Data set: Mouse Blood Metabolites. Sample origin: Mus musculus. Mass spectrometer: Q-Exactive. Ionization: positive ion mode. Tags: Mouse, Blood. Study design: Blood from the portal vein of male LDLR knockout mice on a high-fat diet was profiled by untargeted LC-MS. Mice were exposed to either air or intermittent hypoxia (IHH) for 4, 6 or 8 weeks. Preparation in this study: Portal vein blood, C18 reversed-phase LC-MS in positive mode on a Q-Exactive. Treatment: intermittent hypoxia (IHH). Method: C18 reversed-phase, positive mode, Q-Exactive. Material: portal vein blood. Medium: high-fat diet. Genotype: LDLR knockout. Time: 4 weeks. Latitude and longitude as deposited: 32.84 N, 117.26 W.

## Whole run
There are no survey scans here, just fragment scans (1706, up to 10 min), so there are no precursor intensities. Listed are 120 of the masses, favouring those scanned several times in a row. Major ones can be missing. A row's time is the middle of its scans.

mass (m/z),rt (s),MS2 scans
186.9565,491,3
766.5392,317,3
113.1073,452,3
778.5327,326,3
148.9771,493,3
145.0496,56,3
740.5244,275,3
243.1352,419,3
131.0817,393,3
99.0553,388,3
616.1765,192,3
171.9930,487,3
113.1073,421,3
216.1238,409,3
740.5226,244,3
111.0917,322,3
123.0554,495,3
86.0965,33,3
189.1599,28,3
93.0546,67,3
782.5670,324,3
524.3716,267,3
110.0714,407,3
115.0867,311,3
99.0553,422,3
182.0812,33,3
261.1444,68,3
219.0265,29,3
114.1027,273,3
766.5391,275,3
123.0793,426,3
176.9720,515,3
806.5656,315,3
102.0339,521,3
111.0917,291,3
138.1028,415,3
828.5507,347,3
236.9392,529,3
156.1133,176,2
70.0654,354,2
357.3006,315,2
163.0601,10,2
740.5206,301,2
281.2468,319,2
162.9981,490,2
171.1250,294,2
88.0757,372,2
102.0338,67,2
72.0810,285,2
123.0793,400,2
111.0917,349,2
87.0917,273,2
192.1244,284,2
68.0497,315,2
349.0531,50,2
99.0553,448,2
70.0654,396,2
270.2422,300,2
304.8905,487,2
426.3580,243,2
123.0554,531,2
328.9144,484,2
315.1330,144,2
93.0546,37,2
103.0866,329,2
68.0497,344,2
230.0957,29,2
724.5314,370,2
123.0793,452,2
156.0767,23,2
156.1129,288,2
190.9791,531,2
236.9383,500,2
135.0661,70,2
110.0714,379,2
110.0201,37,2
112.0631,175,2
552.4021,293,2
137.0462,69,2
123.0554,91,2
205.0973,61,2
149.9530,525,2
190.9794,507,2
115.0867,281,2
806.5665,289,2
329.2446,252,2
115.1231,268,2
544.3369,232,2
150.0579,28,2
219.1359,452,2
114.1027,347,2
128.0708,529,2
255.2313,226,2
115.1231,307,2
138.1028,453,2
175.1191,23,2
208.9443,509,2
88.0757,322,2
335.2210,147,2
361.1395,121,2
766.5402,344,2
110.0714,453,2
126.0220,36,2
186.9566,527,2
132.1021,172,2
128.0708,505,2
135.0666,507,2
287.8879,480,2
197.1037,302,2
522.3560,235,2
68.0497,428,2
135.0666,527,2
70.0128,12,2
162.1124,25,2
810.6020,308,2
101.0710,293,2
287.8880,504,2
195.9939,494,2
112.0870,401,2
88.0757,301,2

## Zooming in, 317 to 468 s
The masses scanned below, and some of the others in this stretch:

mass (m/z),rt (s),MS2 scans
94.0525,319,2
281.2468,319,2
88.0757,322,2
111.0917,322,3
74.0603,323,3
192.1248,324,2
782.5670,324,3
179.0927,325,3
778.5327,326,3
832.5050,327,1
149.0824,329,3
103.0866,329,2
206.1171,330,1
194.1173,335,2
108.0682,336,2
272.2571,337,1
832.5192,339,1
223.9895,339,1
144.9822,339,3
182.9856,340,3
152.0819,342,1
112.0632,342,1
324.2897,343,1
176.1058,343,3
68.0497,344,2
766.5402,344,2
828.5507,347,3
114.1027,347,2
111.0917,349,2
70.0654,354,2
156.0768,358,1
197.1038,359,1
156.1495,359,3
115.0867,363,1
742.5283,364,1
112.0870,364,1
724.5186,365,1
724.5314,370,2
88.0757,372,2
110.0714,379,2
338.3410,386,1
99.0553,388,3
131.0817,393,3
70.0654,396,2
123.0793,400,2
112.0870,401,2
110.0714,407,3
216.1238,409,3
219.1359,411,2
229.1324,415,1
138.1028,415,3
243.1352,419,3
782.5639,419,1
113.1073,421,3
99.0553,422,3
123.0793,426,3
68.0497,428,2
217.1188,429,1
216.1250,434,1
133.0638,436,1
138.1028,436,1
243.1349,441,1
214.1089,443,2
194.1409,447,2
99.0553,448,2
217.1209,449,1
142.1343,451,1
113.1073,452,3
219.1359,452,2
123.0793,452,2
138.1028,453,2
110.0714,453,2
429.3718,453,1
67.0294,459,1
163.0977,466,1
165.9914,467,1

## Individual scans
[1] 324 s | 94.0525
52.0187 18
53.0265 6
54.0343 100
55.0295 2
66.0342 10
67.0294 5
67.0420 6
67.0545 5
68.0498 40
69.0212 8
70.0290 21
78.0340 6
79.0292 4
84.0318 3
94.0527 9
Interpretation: Low-mass fragments fit 78.0340 C5H4N+, 66.0342 C4H4N+, 54.0343 C3H4N+, 52.0187 C3H2N+.

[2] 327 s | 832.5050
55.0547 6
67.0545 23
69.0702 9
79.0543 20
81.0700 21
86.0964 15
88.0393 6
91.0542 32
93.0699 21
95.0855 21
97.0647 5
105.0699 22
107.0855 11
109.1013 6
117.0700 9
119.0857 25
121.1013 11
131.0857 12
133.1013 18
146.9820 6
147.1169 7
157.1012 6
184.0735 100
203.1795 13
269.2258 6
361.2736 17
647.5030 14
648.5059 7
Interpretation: Low-mass fragments fit 157.1012 C12H13+, 147.1169 C11H15+, 133.1013 C10H13+, 131.0857 C10H11+, 121.1013 C9H13+, 119.0857 C9H11+, 117.0700 C9H9+, 109.1013 C8H13+, 107.0855 C8H11+, 105.0699 C8H9+, 95.0855 C7H11+, 93.0699 C7H9+, 91.0542 C7H7+, 88.0393 C3H6NO2+, 86.0964 C5H12N+, 81.0700 C6H9+, 79.0543 C6H7+, 69.0702 C5H9+, 67.0545 C5H7+, 55.0547 C4H7+. Possible markers: 91.0542 (benzyl or tropylium).

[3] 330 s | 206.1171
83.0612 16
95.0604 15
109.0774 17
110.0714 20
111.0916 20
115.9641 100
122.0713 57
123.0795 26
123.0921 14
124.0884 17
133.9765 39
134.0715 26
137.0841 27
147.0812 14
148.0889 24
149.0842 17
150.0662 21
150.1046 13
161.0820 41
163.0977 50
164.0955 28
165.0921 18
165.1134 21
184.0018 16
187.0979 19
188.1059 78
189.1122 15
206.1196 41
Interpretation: Tentative composition C12H16NO2+. The call may need more than this one scan.

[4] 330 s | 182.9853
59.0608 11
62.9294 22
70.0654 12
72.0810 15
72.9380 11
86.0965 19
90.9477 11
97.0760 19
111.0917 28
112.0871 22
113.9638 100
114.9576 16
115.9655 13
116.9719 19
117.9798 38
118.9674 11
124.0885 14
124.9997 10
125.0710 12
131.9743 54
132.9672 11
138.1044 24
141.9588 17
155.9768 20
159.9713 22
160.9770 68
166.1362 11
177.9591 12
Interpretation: Reads as inorganic or metal-containing ion. (p = 0.80)

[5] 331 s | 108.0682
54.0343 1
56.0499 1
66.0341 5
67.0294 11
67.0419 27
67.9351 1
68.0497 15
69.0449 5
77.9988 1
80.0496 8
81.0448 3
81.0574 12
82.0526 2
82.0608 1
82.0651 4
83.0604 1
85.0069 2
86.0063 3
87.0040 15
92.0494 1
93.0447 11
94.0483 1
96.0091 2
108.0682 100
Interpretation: Mass differences fit HCN to 81.0574. Low-mass fragments fit 93.0447 C5H5N2+, 81.0448 C4H5N2+, 80.0496 C5H6N+, 69.0449 C3H5N2+, 68.0497 C4H6N+, 67.0294 C3H3N2+, 66.0341 C4H4N+.

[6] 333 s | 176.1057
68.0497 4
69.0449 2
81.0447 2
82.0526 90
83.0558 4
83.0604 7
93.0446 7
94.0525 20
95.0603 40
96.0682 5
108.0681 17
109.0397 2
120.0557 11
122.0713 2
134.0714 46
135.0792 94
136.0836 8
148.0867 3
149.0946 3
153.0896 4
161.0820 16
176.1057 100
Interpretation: Tentative composition C11H14NO+. The call may need more than this one scan.

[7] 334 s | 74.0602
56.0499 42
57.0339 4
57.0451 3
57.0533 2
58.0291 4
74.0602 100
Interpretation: C3H8NO+; most likely C3H7NO as [M+H]+. No structure assigned. (p = 0.96).
Annotated peaks: 74.0602 C3H8NO+ precursor; 58.0291 C2H4NO+ loss of CH4; 57.0339 C3H5O+ loss of NH3; 56.0499 C3H6N+ loss of H2O
Candidates for C3H7NO [M+H]+, with the chance of each: Aminoacetone, CC(=O)CN: 42%; Acetone oxime, CC(C)=NO: 6%; N-Methylacetamide, CNC(C)=O: 3%; 3-Aminopropanal, NCCC=O: 3%; not listed: 46%

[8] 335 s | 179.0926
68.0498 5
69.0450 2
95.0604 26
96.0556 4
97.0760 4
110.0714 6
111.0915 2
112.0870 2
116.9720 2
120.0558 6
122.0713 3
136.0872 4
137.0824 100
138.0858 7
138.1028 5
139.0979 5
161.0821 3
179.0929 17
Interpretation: C8H11N4O+; most likely C8H10N4O as [M+H]+. No structure assigned. (p = 0.85).
Annotated peaks: 179.0929 C8H11N4O+ precursor; 137.0824 C6H9N4+ loss of C2H2O; 136.0872 C7H10N3+ loss of HNCO; 120.0558 C6H6N3+ loss of C2H5NO; 110.0714 C5H8N3+ loss of C3H3NO; 97.0760 C5H9N2+ loss of C3H2N2O; 96.0556 C4H6N3+ loss of C4H5NO; 95.0604 C5H7N2+ loss of C3H4N2O; 68.0498 C4H6N+

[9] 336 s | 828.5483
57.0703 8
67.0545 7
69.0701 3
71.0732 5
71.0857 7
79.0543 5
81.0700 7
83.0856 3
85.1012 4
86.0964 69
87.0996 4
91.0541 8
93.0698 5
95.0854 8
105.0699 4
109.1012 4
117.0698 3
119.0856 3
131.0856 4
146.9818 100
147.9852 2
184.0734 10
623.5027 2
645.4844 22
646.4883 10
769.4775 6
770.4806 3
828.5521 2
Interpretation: C46H80NNaO8P+; most likely C46H80NO8P as [M+Na]+. No structure assigned. (p = 0.83). Class: Glycerophospholipids.
Annotated peaks: 828.5521 C46H80NNaO8P+ precursor; 769.4775 C43H71NaO8P+ loss of C3H9N; 146.9818 C2H5NaO4P+; 95.0854 C7H11+; 93.0698 C7H9+; 91.0541 C7H7+; 86.0964 C5H12N+; 81.0700 C6H9+; 79.0543 C6H7+; 71.0857 C5H11+; 67.0545 C5H7+; 57.0703 C4H9+

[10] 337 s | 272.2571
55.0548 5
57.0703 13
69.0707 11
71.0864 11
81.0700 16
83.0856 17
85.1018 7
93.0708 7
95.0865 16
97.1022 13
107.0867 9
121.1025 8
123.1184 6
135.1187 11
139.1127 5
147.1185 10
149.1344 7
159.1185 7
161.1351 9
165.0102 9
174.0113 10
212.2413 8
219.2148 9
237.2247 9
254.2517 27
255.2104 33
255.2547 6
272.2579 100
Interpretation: Tentative composition C16H34NO2+.

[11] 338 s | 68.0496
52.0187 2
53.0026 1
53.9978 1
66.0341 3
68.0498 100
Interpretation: C4H6N+; most likely C4H5N as [M+H]+. No structure assigned.

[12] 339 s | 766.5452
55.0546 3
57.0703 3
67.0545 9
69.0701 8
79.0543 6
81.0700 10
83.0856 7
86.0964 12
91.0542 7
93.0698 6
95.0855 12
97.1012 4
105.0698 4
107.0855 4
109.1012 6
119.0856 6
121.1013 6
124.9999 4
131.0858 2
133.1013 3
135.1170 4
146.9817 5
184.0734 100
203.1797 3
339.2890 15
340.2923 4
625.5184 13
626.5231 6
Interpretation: Low-mass fragments fit 121.1013 C9H13+, 119.0856 C9H11+, 109.1012 C8H13+, 95.0855 C7H11+, 93.0698 C7H9+, 91.0542 C7H7+, 86.0964 C5H12N+, 83.0856 C6H11+, 81.0700 C6H9+, 79.0543 C6H7+, 69.0701 C5H9+, 67.0545 C5H7+.

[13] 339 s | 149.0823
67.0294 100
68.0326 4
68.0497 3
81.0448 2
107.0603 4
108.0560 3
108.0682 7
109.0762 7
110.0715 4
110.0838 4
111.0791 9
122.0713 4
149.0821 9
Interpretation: C7H9N4+; most likely C7H8N4 as [M+H]+. No structure assigned. (p = 0.79).
Annotated peaks: 149.0821 C7H9N4+ precursor; 122.0713 C6H8N3+ loss of HCN; 110.0715 C5H8N3+ loss of C2HN; 109.0762 C6H9N2+ loss of CN2; 67.0294 C3H3N2+ loss of C4H6N2
Candidates for C7H8N4 [M+H]+, with the chance of each: (2,6-dimethylpyrimidin-4-yl)cyanamide, Cc1cc(NC#N)nc(C)n1: 40%; (4,6-Dimethylpyrimidin-2-yl)cyanamide, Cc1cc(C)nc(NC#N)n1: 14%; 5,7-dimethyl-[1,2,4]triazolo[1,5-a]pyrimidine, Cc1cc(C)n2ncnc2n1: 10%; not listed: 36%

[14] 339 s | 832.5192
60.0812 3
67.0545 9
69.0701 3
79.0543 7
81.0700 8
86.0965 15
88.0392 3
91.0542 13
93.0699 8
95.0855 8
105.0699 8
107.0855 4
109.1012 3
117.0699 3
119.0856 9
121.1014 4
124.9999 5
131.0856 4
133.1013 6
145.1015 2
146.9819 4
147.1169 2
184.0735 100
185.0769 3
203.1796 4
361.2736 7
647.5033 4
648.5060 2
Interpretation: Low-mass fragments fit 133.1013 C10H13+, 119.0856 C9H11+, 105.0699 C8H9+, 95.0855 C7H11+, 93.0699 C7H9+, 91.0542 C7H7+, 86.0965 C5H12N+, 81.0700 C6H9+, 79.0543 C6H7+, 67.0545 C5H7+.

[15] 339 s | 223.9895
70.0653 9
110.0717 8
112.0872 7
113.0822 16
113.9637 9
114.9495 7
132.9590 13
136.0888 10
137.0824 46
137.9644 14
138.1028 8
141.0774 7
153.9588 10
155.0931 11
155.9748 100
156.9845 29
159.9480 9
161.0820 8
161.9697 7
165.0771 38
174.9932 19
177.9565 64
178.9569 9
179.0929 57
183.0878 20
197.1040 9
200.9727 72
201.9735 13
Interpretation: Reads as inorganic or metal-containing ion. This scan alone may not settle the call. (p = 0.73)

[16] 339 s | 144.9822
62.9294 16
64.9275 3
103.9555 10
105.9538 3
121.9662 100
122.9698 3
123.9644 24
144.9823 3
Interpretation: Reads as inorganic or metal-containing ion. (p = 0.80)

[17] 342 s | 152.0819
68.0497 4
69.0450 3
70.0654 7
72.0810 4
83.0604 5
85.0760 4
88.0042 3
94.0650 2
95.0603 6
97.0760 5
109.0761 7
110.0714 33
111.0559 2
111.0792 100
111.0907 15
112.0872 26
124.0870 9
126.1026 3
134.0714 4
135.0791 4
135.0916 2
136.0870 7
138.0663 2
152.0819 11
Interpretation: C7H10N3O+; most likely C7H9N3O as [M+H]+. No structure assigned. (p = 0.78).
Annotated peaks: 152.0819 C7H10N3O+ precursor; 134.0714 C7H8N3+ loss of H2O; 124.0870 C6H10N3+ loss of CO; 110.0714 C5H8N3+ loss of C2H2O; 109.0761 C6H9N2+ loss of HNCO; 97.0760 C5H9N2+ loss of C2HNO; 95.0603 C5H7N2+ loss of C2H3NO; 85.0760 C4H9N2+ loss of C3HNO; 83.0604 C4H7N2+ loss of C3H3NO; 70.0654 C4H8N+ loss of C3H2N2O; 68.0497 C4H6N+ loss of C3H4N2O

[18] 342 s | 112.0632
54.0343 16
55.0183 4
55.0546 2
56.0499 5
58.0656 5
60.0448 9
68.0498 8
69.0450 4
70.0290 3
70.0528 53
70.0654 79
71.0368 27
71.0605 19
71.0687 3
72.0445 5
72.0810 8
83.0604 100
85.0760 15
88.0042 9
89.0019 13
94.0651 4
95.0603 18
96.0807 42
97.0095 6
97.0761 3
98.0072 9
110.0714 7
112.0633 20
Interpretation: Mass differences fit C2H2O to 70.0528. Low-mass fragments fit 95.0603 C5H7N2+, 83.0604 C4H7N2+, 71.0605 C3H7N2+, 70.0654 C4H8N+, 68.0498 C4H6N+, 58.0656 C3H8N+, 56.0499 C3H6N+, 54.0343 C3H4N+. Possible markers: 70.0654 (proline immonium).

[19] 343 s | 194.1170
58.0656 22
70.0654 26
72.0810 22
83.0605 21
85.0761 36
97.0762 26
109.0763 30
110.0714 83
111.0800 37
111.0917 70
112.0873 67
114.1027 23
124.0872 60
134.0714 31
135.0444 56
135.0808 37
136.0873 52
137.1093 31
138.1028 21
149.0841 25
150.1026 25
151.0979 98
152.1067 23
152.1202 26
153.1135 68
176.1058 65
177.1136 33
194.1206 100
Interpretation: Mass differences fit H2O to 176.1058, C2H2O to 152.1067, C3H9N to 135.0444. Low-mass fragments fit 135.0808 C9H11O+, 85.0761 C4H9N2+, 72.0810 C4H10N+, 70.0654 C4H8N+, 58.0656 C3H8N+. Possible markers: 70.0654 (proline immonium).

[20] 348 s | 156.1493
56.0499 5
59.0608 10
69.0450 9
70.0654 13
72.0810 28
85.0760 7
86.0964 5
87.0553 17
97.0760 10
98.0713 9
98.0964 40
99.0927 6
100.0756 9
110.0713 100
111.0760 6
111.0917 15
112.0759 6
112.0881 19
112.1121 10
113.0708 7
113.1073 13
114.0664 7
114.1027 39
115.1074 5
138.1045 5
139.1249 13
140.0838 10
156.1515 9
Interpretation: Tentative composition C8H18N3+. (p = 0.76).
Annotated peaks: 114.1027 C5H12N3+ loss of C3H6; 113.1073 C6H13N2+ loss of C2H5N; 112.1121 C7H14N+ loss of CH4N2; 111.0917 C6H11N2+ loss of C2H7N; 99.0927 C5H11N2+ loss of C3H7N; 98.0964 C6H12N+ loss of C2H6N2; 98.0713 C4H8N3+ loss of C4H10; 97.0760 C5H9N2+ loss of C3H9N; 86.0964 C5H12N+ loss of C3H6N2; 85.0760 C4H9N2+ loss of C4H9N; 72.0810 C4H10N+ loss of C4H8N2; 70.0654 C4H8N+ loss of C4H10N2; 69.0450 C3H5N2+ loss of C5H13N; 59.0608 C2H7N2+ loss of C6H11N; 56.0499 C3H6N+

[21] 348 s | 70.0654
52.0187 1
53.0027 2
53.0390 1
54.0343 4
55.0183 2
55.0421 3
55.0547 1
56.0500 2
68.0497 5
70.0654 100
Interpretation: C4H8N+; most likely C4H7N as [M+H]+. No structure assigned.

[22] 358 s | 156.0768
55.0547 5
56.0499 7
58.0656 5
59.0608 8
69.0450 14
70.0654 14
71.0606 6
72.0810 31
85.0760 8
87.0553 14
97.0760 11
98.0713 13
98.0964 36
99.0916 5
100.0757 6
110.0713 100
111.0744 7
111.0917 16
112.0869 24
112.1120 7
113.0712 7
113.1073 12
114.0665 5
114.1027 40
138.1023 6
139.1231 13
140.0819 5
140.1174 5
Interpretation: [M+H]+ of C6H9N3O2; best candidate, uncertain: histidine, NC(Cc1c[nH]cn1)C(=O)O. (p = 0.62).
Annotated peaks: 114.0665 C4H8N3O+ loss of C2H2O; 113.0712 C5H9N2O+ loss of HNCO; 112.0869 C5H10N3+ loss of CO2; 110.0713 C5H8N3+ loss of CH2O2; 100.0757 C5H10NO+ loss of CN2O; 98.0713 C4H8N3+ loss of C2H2O2; 97.0760 C5H9N2+ loss of CHNO2; 87.0553 C3H7N2O+ loss of C3H3NO; 85.0760 C4H9N2+ loss of C2HNO2; 72.0810 C4H10N+ loss of C2N2O2; 71.0606 C3H7N2+ loss of C3H3NO2; 70.0654 C4H8N+ loss of C2H2N2O2; 69.0450 C3H5N2+ loss of C3H5NO2; 59.0608 C2H7N2+ loss of C4H3NO2; 58.0656 C3H8N+ loss of C3H2N2O2; 56.0499 C3H6N+; 55.0547 C4H7+
Candidates for C6H9N3O2 [M+H]+, with the chance of each: histidine, NC(Cc1c[nH]cn1)C(=O)O: 62%; not listed: 38%

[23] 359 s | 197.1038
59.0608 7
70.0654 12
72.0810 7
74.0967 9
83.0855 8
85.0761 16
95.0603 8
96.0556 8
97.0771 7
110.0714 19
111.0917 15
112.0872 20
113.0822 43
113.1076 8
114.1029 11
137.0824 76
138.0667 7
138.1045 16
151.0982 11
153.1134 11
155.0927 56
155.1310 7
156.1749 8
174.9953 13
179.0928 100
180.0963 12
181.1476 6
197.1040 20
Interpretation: C8H13N4O2+; most likely C8H12N4O2 as [M+H]+. No structure assigned. (p = 0.86).
Annotated peaks: 197.1040 C8H13N4O2+ precursor; 179.0928 C8H11N4O+ loss of H2O; 155.0927 C6H11N4O+ loss of C2H2O; 153.1134 C7H13N4+ loss of CO2; 151.0982 C7H11N4+ loss of CH2O2; 138.0667 C6H8N3O+ loss of C2H5NO; 137.0824 C6H9N4+ loss of C2H4O2; 114.1029 C5H12N3+ loss of C3HNO2; 113.1076 C6H13N2+ loss of C2N2O2; 113.0822 C4H9N4+ loss of C4H4O2; 112.0872 C5H10N3+ loss of C3H3NO2; 111.0917 C6H11N2+ loss of C2H2N2O2; 110.0714 C5H8N3+ loss of C3H5NO2; 97.0771 C5H9N2+; 96.0556 C4H6N3+; 95.0603 C5H7N2+; 85.0761 C4H9N2+; 83.0855 C6H11+; 72.0810 C4H10N+; 70.0654 C4H8N+; 59.0608 C2H7N2+

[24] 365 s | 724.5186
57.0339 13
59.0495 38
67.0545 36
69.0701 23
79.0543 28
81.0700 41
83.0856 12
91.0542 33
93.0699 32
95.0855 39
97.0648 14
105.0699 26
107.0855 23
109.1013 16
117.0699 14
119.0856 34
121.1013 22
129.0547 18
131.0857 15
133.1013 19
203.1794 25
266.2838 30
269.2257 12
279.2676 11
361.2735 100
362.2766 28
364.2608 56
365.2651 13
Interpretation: Low-mass fragments fit 133.1013 C10H13+, 131.0857 C10H11+, 121.1013 C9H13+, 119.0856 C9H11+, 117.0699 C9H9+, 109.1013 C8H13+, 107.0855 C8H11+, 105.0699 C8H9+, 95.0855 C7H11+, 93.0699 C7H9+, 91.0542 C7H7+, 83.0856 C6H11+, 81.0700 C6H9+, 79.0543 C6H7+, 69.0701 C5H9+, 67.0545 C5H7+, 59.0495 C3H7O+, 57.0339 C3H5O+. Possible markers: 91.0542 (benzyl or tropylium).

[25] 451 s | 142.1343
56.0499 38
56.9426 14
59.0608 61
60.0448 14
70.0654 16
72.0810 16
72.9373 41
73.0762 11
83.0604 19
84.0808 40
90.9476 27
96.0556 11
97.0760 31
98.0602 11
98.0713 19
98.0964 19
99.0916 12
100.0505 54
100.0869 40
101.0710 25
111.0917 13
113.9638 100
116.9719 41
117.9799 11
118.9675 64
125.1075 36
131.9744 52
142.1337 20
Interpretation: C7H16N3+; most likely C7H15N3 as [M+H]+. No structure assigned. Some main peaks are unassigned, so the spectrum may be mixed.

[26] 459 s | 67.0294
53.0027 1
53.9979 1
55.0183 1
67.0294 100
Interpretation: Tentative composition C3H3N2+. Possibly formed in the source.

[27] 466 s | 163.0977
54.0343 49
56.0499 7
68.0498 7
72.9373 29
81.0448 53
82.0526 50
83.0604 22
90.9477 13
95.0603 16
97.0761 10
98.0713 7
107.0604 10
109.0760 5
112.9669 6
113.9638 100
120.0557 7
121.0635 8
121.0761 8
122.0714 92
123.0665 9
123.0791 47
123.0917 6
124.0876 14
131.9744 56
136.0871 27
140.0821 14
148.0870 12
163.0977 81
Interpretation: Ion formula C8H11N4+; adduct and structure open. (p = 1.00).
Annotated peaks: 163.0977 C8H11N4+ precursor; 136.0871 C7H10N3+ loss of HCN; 124.0876 C6H10N3+ loss of C2HN; 123.0917 C7H11N2+ loss of CN2; 123.0791 C6H9N3+•; 123.0665 C5H7N4+ loss of C3H4; 122.0714 C6H8N3+ loss of C2H3N; 121.0761 C7H9N2+ loss of CH2N2; 120.0557 C6H6N3+ loss of C2H5N; 109.0760 C6H9N2+ loss of C2H2N2; 107.0604 C6H7N2+ loss of C2H4N2; 98.0713 C4H8N3+ loss of C4H3N; 97.0761 C5H9N2+ loss of C3H2N2; 95.0603 C5H7N2+ loss of C3H4N2; 83.0604 C4H7N2+ loss of C4H4N2; 81.0448 C4H5N2+ loss of C4H6N2; 68.0498 C4H6N+ loss of C4H5N3; 56.0499 C3H6N+; 54.0343 C3H4N+

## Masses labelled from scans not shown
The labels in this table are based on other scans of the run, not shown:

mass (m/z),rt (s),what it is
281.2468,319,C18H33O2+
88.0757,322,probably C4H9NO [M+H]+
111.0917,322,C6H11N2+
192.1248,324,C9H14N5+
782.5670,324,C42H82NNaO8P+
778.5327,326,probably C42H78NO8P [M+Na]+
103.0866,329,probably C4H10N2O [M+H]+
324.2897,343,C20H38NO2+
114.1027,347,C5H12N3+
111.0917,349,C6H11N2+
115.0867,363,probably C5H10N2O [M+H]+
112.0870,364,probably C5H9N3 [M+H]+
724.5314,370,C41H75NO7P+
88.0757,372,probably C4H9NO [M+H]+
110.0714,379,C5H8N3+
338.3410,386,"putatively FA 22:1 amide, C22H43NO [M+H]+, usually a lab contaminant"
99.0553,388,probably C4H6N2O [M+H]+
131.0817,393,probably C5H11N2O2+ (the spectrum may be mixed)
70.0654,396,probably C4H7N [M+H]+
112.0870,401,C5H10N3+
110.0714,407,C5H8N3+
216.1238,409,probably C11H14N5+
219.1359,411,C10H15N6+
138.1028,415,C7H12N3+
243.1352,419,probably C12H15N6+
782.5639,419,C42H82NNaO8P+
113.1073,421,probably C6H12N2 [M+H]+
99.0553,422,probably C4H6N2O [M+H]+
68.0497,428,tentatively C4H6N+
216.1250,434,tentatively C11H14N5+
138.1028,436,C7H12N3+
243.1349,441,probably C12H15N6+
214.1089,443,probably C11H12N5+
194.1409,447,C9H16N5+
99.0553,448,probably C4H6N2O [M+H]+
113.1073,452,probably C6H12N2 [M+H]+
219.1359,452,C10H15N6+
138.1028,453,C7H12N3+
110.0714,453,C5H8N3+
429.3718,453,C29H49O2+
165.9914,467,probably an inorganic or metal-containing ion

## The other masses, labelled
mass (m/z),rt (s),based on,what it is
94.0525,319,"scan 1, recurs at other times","unassigned (perhaps background, or a peak's tail)"
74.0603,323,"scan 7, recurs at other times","probably C3H7NO [M+H]+ (perhaps background, or a peak's tail)"
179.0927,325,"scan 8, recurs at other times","probably C8H10N4O [M+H]+ (perhaps background, or a peak's tail)"
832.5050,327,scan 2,unassigned
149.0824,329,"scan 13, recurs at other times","probably C7H8N4 [M+H]+ (perhaps background, or a peak's tail)"
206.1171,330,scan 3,tentatively C12H16NO2+
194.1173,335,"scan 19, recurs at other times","unassigned (perhaps background, or a peak's tail)"
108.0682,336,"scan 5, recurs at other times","unassigned (perhaps background, or a peak's tail)"
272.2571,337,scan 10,tentatively C16H34NO2+
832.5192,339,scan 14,unassigned
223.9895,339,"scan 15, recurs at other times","probably an inorganic or metal-containing ion (perhaps background, or a peak's tail)"
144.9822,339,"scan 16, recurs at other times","probably an inorganic or metal-containing ion (perhaps background, or a peak's tail)"
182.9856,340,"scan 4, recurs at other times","probably an inorganic or metal-containing ion (perhaps background, or a peak's tail)"
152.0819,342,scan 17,probably C7H9N3O [M+H]+
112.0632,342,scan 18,unassigned
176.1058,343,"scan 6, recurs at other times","tentatively C11H14NO+ (perhaps background, or a peak's tail)"
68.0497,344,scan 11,probably C4H5N [M+H]+
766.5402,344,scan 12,unassigned
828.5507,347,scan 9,probably C46H80NO8P [M+Na]+
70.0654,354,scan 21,probably C4H7N [M+H]+
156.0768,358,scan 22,"tentatively histidine, C6H9N3O2 [M+H]+"
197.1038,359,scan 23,probably C8H12N4O2 [M+H]+
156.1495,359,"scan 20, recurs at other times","tentatively C8H18N3+ (perhaps background, or a peak's tail)"
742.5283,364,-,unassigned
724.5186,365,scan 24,unassigned
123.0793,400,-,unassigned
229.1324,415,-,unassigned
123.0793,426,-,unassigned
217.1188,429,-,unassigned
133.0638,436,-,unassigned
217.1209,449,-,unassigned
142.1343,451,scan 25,probably C7H15N3 [M+H]+ (the spectrum may be mixed)
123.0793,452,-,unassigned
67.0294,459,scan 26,tentatively C3H3N2+
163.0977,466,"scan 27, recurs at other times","C8H11N4+ (perhaps background, or a peak's tail)"